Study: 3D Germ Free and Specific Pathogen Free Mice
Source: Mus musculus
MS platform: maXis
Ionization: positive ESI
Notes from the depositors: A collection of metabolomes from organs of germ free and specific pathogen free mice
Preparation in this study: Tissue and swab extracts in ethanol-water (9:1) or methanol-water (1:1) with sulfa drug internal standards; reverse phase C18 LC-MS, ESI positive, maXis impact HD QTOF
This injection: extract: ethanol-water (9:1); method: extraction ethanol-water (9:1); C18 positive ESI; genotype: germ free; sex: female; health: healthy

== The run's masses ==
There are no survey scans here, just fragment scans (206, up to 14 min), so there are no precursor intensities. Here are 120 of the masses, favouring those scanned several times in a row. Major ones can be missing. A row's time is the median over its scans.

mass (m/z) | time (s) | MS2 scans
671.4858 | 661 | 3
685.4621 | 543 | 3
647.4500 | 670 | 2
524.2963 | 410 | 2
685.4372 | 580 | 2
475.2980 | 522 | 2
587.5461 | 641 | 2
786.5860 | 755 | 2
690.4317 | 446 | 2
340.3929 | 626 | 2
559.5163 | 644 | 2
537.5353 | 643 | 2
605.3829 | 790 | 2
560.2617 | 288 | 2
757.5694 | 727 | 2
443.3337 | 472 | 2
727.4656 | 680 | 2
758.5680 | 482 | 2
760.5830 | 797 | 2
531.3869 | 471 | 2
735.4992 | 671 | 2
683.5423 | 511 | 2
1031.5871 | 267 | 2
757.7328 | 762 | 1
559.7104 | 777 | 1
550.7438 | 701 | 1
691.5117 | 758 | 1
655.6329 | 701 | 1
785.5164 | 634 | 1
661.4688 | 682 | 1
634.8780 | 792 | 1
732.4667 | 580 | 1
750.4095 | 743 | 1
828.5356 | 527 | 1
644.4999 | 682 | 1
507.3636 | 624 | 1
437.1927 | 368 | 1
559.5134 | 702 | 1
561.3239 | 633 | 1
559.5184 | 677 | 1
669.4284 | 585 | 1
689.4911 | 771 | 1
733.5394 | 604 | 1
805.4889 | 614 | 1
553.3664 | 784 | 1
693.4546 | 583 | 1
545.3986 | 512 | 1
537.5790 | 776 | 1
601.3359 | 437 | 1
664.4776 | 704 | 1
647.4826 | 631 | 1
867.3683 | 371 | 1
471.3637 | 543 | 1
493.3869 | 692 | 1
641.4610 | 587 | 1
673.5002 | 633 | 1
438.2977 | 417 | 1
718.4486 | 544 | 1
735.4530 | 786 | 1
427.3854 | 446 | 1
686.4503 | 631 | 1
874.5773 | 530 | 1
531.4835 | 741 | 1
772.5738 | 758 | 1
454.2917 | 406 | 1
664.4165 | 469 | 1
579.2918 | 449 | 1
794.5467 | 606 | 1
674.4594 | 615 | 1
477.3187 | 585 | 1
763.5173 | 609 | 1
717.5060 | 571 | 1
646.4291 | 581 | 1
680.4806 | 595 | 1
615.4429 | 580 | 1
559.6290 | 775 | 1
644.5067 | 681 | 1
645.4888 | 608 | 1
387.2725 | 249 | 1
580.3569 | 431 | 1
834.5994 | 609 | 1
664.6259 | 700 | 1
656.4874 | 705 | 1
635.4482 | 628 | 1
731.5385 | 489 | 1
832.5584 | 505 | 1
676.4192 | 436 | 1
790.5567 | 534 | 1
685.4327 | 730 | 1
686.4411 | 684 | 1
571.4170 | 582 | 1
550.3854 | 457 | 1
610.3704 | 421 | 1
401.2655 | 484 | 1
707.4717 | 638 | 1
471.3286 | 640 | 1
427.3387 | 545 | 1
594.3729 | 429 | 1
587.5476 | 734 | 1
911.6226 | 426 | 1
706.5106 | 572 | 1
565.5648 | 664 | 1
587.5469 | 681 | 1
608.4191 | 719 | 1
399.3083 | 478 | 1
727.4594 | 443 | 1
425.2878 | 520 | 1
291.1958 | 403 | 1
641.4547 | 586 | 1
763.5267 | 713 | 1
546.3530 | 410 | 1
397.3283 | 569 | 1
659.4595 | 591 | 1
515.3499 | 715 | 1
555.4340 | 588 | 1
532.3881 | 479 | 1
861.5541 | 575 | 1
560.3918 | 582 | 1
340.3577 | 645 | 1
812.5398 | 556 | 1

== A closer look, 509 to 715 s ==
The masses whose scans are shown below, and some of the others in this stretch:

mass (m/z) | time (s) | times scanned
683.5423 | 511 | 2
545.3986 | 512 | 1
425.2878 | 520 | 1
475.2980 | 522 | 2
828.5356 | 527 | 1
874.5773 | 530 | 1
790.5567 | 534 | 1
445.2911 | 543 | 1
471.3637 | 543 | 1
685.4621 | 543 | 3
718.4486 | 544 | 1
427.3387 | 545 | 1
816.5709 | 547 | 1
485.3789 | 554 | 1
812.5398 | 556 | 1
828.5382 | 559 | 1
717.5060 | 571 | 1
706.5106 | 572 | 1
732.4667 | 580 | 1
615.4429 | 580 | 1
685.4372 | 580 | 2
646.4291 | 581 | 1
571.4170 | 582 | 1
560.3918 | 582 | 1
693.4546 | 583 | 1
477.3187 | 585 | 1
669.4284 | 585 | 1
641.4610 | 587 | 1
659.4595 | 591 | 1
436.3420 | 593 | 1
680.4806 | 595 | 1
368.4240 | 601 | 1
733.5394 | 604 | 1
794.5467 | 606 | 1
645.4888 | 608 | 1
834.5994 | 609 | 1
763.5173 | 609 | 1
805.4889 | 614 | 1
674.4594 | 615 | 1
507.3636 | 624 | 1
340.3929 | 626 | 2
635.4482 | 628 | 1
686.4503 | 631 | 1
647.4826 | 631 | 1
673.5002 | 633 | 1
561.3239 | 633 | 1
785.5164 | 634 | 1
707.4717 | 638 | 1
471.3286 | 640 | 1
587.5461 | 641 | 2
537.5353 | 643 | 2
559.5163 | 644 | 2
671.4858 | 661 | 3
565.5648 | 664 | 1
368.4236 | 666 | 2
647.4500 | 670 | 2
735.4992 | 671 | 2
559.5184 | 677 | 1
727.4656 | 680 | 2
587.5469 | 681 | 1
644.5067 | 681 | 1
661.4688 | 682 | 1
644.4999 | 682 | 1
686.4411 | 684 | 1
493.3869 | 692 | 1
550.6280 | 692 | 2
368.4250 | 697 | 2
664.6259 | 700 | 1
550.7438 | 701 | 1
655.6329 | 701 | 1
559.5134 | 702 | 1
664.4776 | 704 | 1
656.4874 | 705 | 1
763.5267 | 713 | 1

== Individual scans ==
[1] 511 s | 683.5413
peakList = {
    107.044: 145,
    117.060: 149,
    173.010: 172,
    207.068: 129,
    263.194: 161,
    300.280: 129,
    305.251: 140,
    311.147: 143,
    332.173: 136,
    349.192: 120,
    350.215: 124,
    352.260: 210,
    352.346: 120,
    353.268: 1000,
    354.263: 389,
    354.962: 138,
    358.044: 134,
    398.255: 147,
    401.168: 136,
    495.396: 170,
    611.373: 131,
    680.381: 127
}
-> Tentative composition C38H76NaO8+. A better scan would help confirm this. Some main peaks are unassigned, so the spectrum may be mixed.

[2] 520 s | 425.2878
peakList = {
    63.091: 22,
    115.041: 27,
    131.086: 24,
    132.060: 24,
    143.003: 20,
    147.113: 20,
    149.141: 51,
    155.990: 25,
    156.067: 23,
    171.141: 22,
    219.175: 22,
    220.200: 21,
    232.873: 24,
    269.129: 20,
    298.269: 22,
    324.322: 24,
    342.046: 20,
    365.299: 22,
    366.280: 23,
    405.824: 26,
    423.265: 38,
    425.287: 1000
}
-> Tentative composition C22H42NaO6+. Another ion of the same compound would help confirm this.

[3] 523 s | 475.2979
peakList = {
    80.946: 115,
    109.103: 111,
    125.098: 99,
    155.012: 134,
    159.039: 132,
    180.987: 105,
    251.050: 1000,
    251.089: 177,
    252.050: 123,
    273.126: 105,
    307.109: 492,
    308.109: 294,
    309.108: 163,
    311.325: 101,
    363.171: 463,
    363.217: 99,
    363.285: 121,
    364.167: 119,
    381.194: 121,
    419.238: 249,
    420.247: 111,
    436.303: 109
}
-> Tentative composition C28H44O4P+. A better scan would help confirm this.

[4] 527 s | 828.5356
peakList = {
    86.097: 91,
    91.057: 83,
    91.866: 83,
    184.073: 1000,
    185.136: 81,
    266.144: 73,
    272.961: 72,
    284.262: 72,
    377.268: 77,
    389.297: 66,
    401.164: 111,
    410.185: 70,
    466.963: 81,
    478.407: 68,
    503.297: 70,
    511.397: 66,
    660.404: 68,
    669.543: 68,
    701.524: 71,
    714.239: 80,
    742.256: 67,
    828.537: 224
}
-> C44H79NO11P+; most likely C44H78NO11P as [M+H]+. No structure assigned.
Candidates for C44H78NO11P [M+H]+, with the chance of each: CCCCCC=CCC1C(=CC2OC2CCCC(=O)OC(COC(=O)CCCCCCCCCCCCCCC)COP(=O)([O-])OCC[N+](C)(C)C)C(=O)CC1O, p=0.38; CCC=CCC(O)C=CC1C2CC(OO2)C1CC=CCCCC(=O)OC(COC(=O)CCCCCCCCCCCCCCC)COP(=O)([O-])OCC[N+](C)(C)C, p=0.04; something else, p=0.58
Annotated peaks: 86.097: C5H12N+; 184.073: C5H15NO4P+; 377.268: C23H37O4+; 478.407: C33H52NO+; 503.297: C22H48O10P+; 511.397: C30H55O6+; 669.543: C43H73O5+; 701.524: C43H74O5P+; 828.537: C44H79NO11P+ precursor

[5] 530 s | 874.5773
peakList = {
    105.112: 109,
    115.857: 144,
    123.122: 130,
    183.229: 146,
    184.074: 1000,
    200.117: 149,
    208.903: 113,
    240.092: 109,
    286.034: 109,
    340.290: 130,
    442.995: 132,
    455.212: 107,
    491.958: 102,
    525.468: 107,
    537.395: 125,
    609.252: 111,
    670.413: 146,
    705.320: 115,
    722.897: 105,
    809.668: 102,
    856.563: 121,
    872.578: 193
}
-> Tentative composition C46H85NO12P+.

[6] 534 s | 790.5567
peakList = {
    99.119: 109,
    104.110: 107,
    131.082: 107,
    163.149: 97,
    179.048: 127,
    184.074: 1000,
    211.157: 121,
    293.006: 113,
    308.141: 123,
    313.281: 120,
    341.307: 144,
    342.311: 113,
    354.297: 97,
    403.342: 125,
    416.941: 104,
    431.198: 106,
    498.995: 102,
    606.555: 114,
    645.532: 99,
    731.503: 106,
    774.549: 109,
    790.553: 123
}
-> Tentative composition C42H81NO10P+. Likely class: Glycerophospholipids.
Annotated peaks: 179.048: C6H12O4P+; 184.074: C5H15NO4P+; 293.006: C9H10O9P+; 308.141: C16H23NO3P+; 341.307: C21H41O3+; 403.342: C23H47O5+; 790.553: C42H81NO10P+ precursor

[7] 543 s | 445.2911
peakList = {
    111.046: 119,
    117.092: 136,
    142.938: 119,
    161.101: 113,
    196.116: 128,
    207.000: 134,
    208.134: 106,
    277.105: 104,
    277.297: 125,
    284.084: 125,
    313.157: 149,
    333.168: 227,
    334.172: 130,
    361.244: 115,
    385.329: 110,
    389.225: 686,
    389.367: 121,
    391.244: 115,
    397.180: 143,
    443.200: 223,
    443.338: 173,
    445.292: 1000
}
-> Tentative composition C25H42NaO5+. Another ion of the same compound would help confirm this. Some main peaks are unassigned, so the spectrum may be mixed.

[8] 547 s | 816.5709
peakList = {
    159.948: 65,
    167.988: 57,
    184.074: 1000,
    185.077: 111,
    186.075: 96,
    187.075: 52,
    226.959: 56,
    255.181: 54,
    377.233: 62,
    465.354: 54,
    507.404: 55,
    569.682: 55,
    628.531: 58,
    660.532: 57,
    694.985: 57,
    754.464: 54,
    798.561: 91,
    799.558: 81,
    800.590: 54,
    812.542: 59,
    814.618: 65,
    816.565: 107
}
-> Likely the lipid PC 36:3;O2 (C44H82NO10P, [M+H]+).
Annotated peaks: 184.074: C5H15NO4P+; 186.075: C8H12NO4+; 187.075: C12H11O2+; 226.959: C4H4O9P+; 377.233: C22H33O5+; 507.404: C31H55O5+; 628.531: C40H70NO4+; 660.532: C37H75NO6P+; 798.561: C44H81NO9P+ (H2O lost)

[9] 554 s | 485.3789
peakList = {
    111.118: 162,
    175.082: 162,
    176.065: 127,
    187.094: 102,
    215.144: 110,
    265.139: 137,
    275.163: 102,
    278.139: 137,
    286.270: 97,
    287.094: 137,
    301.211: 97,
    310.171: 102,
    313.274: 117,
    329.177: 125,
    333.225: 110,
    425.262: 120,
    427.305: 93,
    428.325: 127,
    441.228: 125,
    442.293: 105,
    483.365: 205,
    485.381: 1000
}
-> Fragments with one fitting formula: 111.118 C8H15+.

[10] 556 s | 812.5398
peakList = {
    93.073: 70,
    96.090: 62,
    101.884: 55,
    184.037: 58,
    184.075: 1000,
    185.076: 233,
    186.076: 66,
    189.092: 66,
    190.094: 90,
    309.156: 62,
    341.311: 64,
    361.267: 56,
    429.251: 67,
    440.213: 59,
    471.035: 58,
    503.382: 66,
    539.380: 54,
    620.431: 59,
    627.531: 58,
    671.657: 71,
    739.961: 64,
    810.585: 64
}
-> Tentative composition C44H79NO10P+. Likely class: Glycerophospholipids.
Annotated peaks: 184.037: C4H11NO5P+; 186.076: C8H12NO4+; 620.431: C32H63NO8P+; 627.531: C41H71O4+

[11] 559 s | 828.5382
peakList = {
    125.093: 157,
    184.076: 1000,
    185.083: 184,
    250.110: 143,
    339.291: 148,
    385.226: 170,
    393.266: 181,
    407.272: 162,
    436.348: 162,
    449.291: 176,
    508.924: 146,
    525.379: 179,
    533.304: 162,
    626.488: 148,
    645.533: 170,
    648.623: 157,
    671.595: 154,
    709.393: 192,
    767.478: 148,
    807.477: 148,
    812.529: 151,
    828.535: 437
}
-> Tentative composition C44H79NO11P+.
Annotated peaks: 184.076: C12H10NO+; 185.083: C12H11NO+•; 339.291: C21H39O3+; 385.226: C23H31NO4+•; 449.291: C26H41O6+; 525.379: C30H53O7+; 828.535: C44H79NO11P+ precursor

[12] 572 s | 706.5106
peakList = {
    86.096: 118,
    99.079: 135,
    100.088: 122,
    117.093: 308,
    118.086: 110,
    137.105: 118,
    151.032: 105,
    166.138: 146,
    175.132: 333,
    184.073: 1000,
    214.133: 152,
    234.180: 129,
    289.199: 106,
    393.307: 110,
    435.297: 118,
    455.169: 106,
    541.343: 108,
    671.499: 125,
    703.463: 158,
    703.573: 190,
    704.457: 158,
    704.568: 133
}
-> Fragments with one fitting formula: 118.086 C5H12NO2+, 86.096 C5H12N+.

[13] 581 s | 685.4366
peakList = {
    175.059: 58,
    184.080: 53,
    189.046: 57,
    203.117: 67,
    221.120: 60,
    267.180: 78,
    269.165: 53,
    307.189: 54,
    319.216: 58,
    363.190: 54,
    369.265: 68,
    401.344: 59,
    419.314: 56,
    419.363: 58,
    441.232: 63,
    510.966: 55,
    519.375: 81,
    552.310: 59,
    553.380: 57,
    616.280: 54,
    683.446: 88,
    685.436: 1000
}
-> Ion formula C42H63NaO4P+; adduct and structure open. Another ion of the same compound would help confirm this.

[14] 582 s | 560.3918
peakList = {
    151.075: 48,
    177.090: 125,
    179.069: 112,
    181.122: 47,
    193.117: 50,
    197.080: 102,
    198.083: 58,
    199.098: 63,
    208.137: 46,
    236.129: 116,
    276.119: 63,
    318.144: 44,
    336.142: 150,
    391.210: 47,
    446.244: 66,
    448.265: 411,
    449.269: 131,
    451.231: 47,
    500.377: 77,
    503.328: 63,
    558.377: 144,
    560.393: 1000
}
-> Tentative composition C31H55NNaO6+. A better scan would help confirm this.
Annotated peaks: 151.075: C9H11O2+; 177.090: C11H13O2+; 179.069: C8H12NaO3+; 181.122: C11H17O2+; 197.080: C10H13O4+; 199.098: C11H14NNaO+•; 236.129: C13H18NO3+; 318.144: C16H23NaO5+•; 336.142: C15H23NNaO6+; 391.210: C20H32NaO6+; 448.265: C23H39NNaO6+; 560.393: C31H55NNaO6+ precursor

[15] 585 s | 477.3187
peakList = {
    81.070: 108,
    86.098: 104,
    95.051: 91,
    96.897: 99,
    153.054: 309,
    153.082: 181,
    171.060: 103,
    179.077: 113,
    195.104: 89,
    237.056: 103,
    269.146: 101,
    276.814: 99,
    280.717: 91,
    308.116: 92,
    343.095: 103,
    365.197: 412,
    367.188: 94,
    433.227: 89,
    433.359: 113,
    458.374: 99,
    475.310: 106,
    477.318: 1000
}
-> Fragments with one fitting formula: 81.070 C6H9+.

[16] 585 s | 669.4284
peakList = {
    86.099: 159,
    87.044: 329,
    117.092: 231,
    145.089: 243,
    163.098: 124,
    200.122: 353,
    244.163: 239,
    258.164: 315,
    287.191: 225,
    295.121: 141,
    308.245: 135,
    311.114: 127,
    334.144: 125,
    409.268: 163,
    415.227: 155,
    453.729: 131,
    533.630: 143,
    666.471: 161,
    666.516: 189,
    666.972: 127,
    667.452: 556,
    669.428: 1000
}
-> Fragments with one fitting formula: 117.092 C6H13O2+, 87.044 C4H7O2+.

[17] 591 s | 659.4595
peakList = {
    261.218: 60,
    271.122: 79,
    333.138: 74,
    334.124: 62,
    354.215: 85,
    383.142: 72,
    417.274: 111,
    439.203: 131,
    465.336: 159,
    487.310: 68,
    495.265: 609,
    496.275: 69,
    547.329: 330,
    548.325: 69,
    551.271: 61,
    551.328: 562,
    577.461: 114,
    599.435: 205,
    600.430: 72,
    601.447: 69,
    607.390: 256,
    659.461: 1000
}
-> Unassigned.

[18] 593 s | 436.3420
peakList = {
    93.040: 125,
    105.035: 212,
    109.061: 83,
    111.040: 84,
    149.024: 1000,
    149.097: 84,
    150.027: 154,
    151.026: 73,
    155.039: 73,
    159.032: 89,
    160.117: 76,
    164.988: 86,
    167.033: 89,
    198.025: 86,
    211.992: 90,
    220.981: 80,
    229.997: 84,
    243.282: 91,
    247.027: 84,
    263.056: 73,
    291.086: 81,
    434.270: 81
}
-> Tentative composition C26H46NO4+.
Candidates for C26H42O4 [M+NH4]+, with the chance of each: Dinonyl phthalate, CCCCCCCCCOC(=O)c1ccccc1C(=O)OCCCCCCCCC, p=0.14; bis(2-ethylheptyl) benzene-1,2-dicarboxylate, CCCCCC(CC)COC(=O)c1ccccc1C(=O)OCC(CC)CCCCC, p=0.06; Octyl decyl phthalate, CCCCCCCCCCOC(=O)c1ccccc1C(=O)OCCCCCCCC, p=0.05; 2-octadecoxycarbonylbenzoic acid, CCCCCCCCCCCCCCCCCCOC(=O)c1ccccc1C(=O)O, p=0.05; something else, p=0.70
Annotated peaks: 149.024: C8H5O3+; 149.097: C10H13O+; 167.033: C8H7O4+

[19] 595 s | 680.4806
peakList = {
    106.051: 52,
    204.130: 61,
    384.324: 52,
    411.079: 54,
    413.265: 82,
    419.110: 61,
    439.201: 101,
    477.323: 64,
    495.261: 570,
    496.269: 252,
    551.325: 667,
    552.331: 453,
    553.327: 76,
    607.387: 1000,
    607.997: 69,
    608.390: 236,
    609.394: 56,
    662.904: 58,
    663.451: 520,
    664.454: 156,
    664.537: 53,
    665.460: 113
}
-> Tentative composition C42H67NO4P+. A better scan would help confirm this.

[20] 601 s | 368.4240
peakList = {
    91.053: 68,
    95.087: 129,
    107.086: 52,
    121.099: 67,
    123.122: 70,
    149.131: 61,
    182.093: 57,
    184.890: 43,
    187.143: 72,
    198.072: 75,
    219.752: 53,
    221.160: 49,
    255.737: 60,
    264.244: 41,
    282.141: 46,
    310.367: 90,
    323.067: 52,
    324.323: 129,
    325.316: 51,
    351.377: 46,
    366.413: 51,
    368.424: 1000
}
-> Tentative composition C25H54N+. A better scan would help confirm this.

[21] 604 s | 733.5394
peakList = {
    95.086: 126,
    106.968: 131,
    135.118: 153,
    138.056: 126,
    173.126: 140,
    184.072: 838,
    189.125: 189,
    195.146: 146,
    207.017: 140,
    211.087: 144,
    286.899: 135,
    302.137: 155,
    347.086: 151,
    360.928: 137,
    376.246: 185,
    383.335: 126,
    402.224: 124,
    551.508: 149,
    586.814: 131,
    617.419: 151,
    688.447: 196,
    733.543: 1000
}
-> Fragments with one fitting formula: 135.118 C10H15+, 95.086 C7H11+.

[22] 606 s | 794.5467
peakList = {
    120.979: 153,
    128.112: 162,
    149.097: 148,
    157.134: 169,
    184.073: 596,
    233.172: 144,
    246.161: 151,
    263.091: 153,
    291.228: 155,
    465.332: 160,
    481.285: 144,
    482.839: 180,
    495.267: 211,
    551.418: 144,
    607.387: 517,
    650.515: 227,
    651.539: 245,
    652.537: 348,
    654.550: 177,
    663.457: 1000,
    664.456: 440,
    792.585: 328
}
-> Fragments with one fitting formula: 157.134 C8H17N2O+, 149.097 C10H13O+.

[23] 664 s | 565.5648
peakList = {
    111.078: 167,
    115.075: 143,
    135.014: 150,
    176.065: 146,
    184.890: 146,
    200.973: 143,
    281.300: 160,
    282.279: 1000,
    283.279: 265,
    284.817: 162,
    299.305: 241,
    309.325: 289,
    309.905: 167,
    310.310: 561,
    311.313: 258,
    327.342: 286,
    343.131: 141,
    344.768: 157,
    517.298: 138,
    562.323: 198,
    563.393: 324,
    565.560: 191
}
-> Tentative composition C36H73N2O2+. Some main peaks are unassigned, so the spectrum may be mixed.

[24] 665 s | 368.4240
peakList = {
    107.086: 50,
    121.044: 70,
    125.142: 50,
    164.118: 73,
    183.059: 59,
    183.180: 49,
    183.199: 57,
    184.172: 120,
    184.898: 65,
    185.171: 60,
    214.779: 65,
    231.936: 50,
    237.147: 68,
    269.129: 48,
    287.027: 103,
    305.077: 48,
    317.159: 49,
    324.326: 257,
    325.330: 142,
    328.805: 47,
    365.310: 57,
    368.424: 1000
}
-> Tentative composition C25H54N+.

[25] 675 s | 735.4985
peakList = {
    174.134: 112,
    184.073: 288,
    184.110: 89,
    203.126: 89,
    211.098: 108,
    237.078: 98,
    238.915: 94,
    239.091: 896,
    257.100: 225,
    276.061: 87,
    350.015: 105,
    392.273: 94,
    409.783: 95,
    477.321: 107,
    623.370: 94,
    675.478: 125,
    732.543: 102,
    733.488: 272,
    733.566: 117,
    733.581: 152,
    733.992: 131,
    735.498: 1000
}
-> Mass differences fit C2H4O2 to 675.478. Fragments with one fitting formula: 174.134 C6H16N5O+.

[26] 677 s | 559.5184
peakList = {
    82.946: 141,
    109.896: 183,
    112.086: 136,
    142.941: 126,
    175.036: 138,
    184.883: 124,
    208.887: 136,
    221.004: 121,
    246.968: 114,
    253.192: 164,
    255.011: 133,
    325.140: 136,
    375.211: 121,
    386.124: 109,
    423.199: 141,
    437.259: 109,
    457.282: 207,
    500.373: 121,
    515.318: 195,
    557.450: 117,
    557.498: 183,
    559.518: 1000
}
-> Tentative composition C34H68N2NaO2+. Another ion of the same compound would help confirm this. Some main peaks are unassigned, so the spectrum may be mixed.

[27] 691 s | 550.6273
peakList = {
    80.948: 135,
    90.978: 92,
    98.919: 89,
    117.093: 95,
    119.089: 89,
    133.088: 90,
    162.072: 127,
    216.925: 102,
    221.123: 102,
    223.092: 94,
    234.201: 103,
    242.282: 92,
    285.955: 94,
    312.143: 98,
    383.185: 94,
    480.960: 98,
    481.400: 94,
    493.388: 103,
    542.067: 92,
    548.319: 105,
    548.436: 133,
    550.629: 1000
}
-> Tentative composition C38H80N+.

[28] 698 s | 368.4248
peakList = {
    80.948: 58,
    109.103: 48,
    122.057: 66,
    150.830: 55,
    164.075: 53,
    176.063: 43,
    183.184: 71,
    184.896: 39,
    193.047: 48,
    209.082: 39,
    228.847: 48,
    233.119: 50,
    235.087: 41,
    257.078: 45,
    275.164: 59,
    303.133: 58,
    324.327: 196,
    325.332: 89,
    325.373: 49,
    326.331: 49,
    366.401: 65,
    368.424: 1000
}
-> Tentative composition C25H54N+.

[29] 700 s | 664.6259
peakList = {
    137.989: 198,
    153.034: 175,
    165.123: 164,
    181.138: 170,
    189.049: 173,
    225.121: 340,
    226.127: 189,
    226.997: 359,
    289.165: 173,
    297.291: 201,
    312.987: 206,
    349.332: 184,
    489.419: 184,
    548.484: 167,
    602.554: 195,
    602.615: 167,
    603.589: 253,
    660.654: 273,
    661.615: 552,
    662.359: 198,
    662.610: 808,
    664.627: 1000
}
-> Fragments with one fitting formula: 165.123 C6H17N2O3+.

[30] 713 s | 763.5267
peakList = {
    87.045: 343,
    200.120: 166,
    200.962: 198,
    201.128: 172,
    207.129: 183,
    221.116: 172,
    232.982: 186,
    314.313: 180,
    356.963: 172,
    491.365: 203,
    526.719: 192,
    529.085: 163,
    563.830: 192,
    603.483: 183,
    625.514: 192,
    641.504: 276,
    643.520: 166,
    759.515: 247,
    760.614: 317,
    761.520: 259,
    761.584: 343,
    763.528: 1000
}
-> Tentative composition C39H76N2O10P+. A better scan would help confirm this.

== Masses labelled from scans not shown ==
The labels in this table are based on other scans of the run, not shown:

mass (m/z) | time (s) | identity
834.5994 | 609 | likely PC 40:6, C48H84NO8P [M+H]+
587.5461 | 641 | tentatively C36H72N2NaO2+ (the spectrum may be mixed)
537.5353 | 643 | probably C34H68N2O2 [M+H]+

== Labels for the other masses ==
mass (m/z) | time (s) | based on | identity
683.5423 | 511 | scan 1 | tentatively C38H76NaO8+ (the spectrum may be mixed)
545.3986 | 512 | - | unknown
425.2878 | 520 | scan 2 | tentatively C22H42NaO6+
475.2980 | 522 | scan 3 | tentatively C28H44O4P+
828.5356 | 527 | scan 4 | probably C44H78NO11P [M+H]+
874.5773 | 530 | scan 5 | tentatively C46H85NO12P+
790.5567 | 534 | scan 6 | tentatively C42H81NO10P+
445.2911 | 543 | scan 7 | tentatively C25H42NaO5+ (the spectrum may be mixed)
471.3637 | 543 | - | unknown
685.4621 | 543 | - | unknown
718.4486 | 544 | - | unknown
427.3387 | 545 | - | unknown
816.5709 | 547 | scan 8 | likely PC 36:3;O2, C44H82NO10P [M+H]+
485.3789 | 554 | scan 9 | unknown
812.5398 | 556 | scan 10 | tentatively C44H79NO10P+
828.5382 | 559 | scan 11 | tentatively C44H79NO11P+
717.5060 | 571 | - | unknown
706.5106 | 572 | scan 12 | unknown
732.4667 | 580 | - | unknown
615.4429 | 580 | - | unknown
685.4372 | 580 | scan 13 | probably C42H63NaO4P+
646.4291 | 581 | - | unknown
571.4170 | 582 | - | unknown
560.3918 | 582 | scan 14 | tentatively C31H55NNaO6+
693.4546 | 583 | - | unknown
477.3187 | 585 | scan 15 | unknown
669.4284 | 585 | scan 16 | unknown
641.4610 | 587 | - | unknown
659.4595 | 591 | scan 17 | unknown
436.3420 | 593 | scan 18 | tentatively C26H46NO4+
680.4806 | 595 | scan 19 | tentatively C42H67NO4P+
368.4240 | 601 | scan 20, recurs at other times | tentatively C25H54N+ (perhaps background, or a peak's tail)
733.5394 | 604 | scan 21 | unknown
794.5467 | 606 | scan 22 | unknown
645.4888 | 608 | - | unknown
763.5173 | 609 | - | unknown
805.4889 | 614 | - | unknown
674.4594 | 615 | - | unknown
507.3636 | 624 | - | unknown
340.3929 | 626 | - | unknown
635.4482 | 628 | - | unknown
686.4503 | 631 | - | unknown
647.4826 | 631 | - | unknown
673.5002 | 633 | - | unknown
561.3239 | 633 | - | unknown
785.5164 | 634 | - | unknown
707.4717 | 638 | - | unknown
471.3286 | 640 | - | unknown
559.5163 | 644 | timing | probably [M+Na]+ of the molecule that gives 537.5353 (C34H68N2O2)
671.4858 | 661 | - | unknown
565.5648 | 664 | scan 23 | tentatively C36H73N2O2+ (the spectrum may be mixed)
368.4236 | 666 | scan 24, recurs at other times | tentatively C25H54N+ (perhaps background, or a peak's tail)
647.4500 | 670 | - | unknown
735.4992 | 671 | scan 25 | unknown
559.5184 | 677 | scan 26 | tentatively C34H68N2NaO2+ (the spectrum may be mixed)
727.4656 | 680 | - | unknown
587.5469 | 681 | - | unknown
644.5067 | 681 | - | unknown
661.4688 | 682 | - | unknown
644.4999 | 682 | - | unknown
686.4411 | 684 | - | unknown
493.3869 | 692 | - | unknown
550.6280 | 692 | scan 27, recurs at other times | tentatively C38H80N+ (perhaps background, or a peak's tail)
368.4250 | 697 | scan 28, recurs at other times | tentatively C25H54N+ (perhaps background, or a peak's tail)
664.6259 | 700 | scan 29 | unknown
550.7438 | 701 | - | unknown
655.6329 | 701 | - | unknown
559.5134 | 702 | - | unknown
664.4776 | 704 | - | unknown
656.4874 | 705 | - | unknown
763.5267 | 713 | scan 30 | tentatively C39H76N2O10P+

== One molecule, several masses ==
- At 643 s, 2 masses probably come from one molecule, C34H68N2O2: 537.5353 [M+H]+ and 559.5163 [M+Na]+.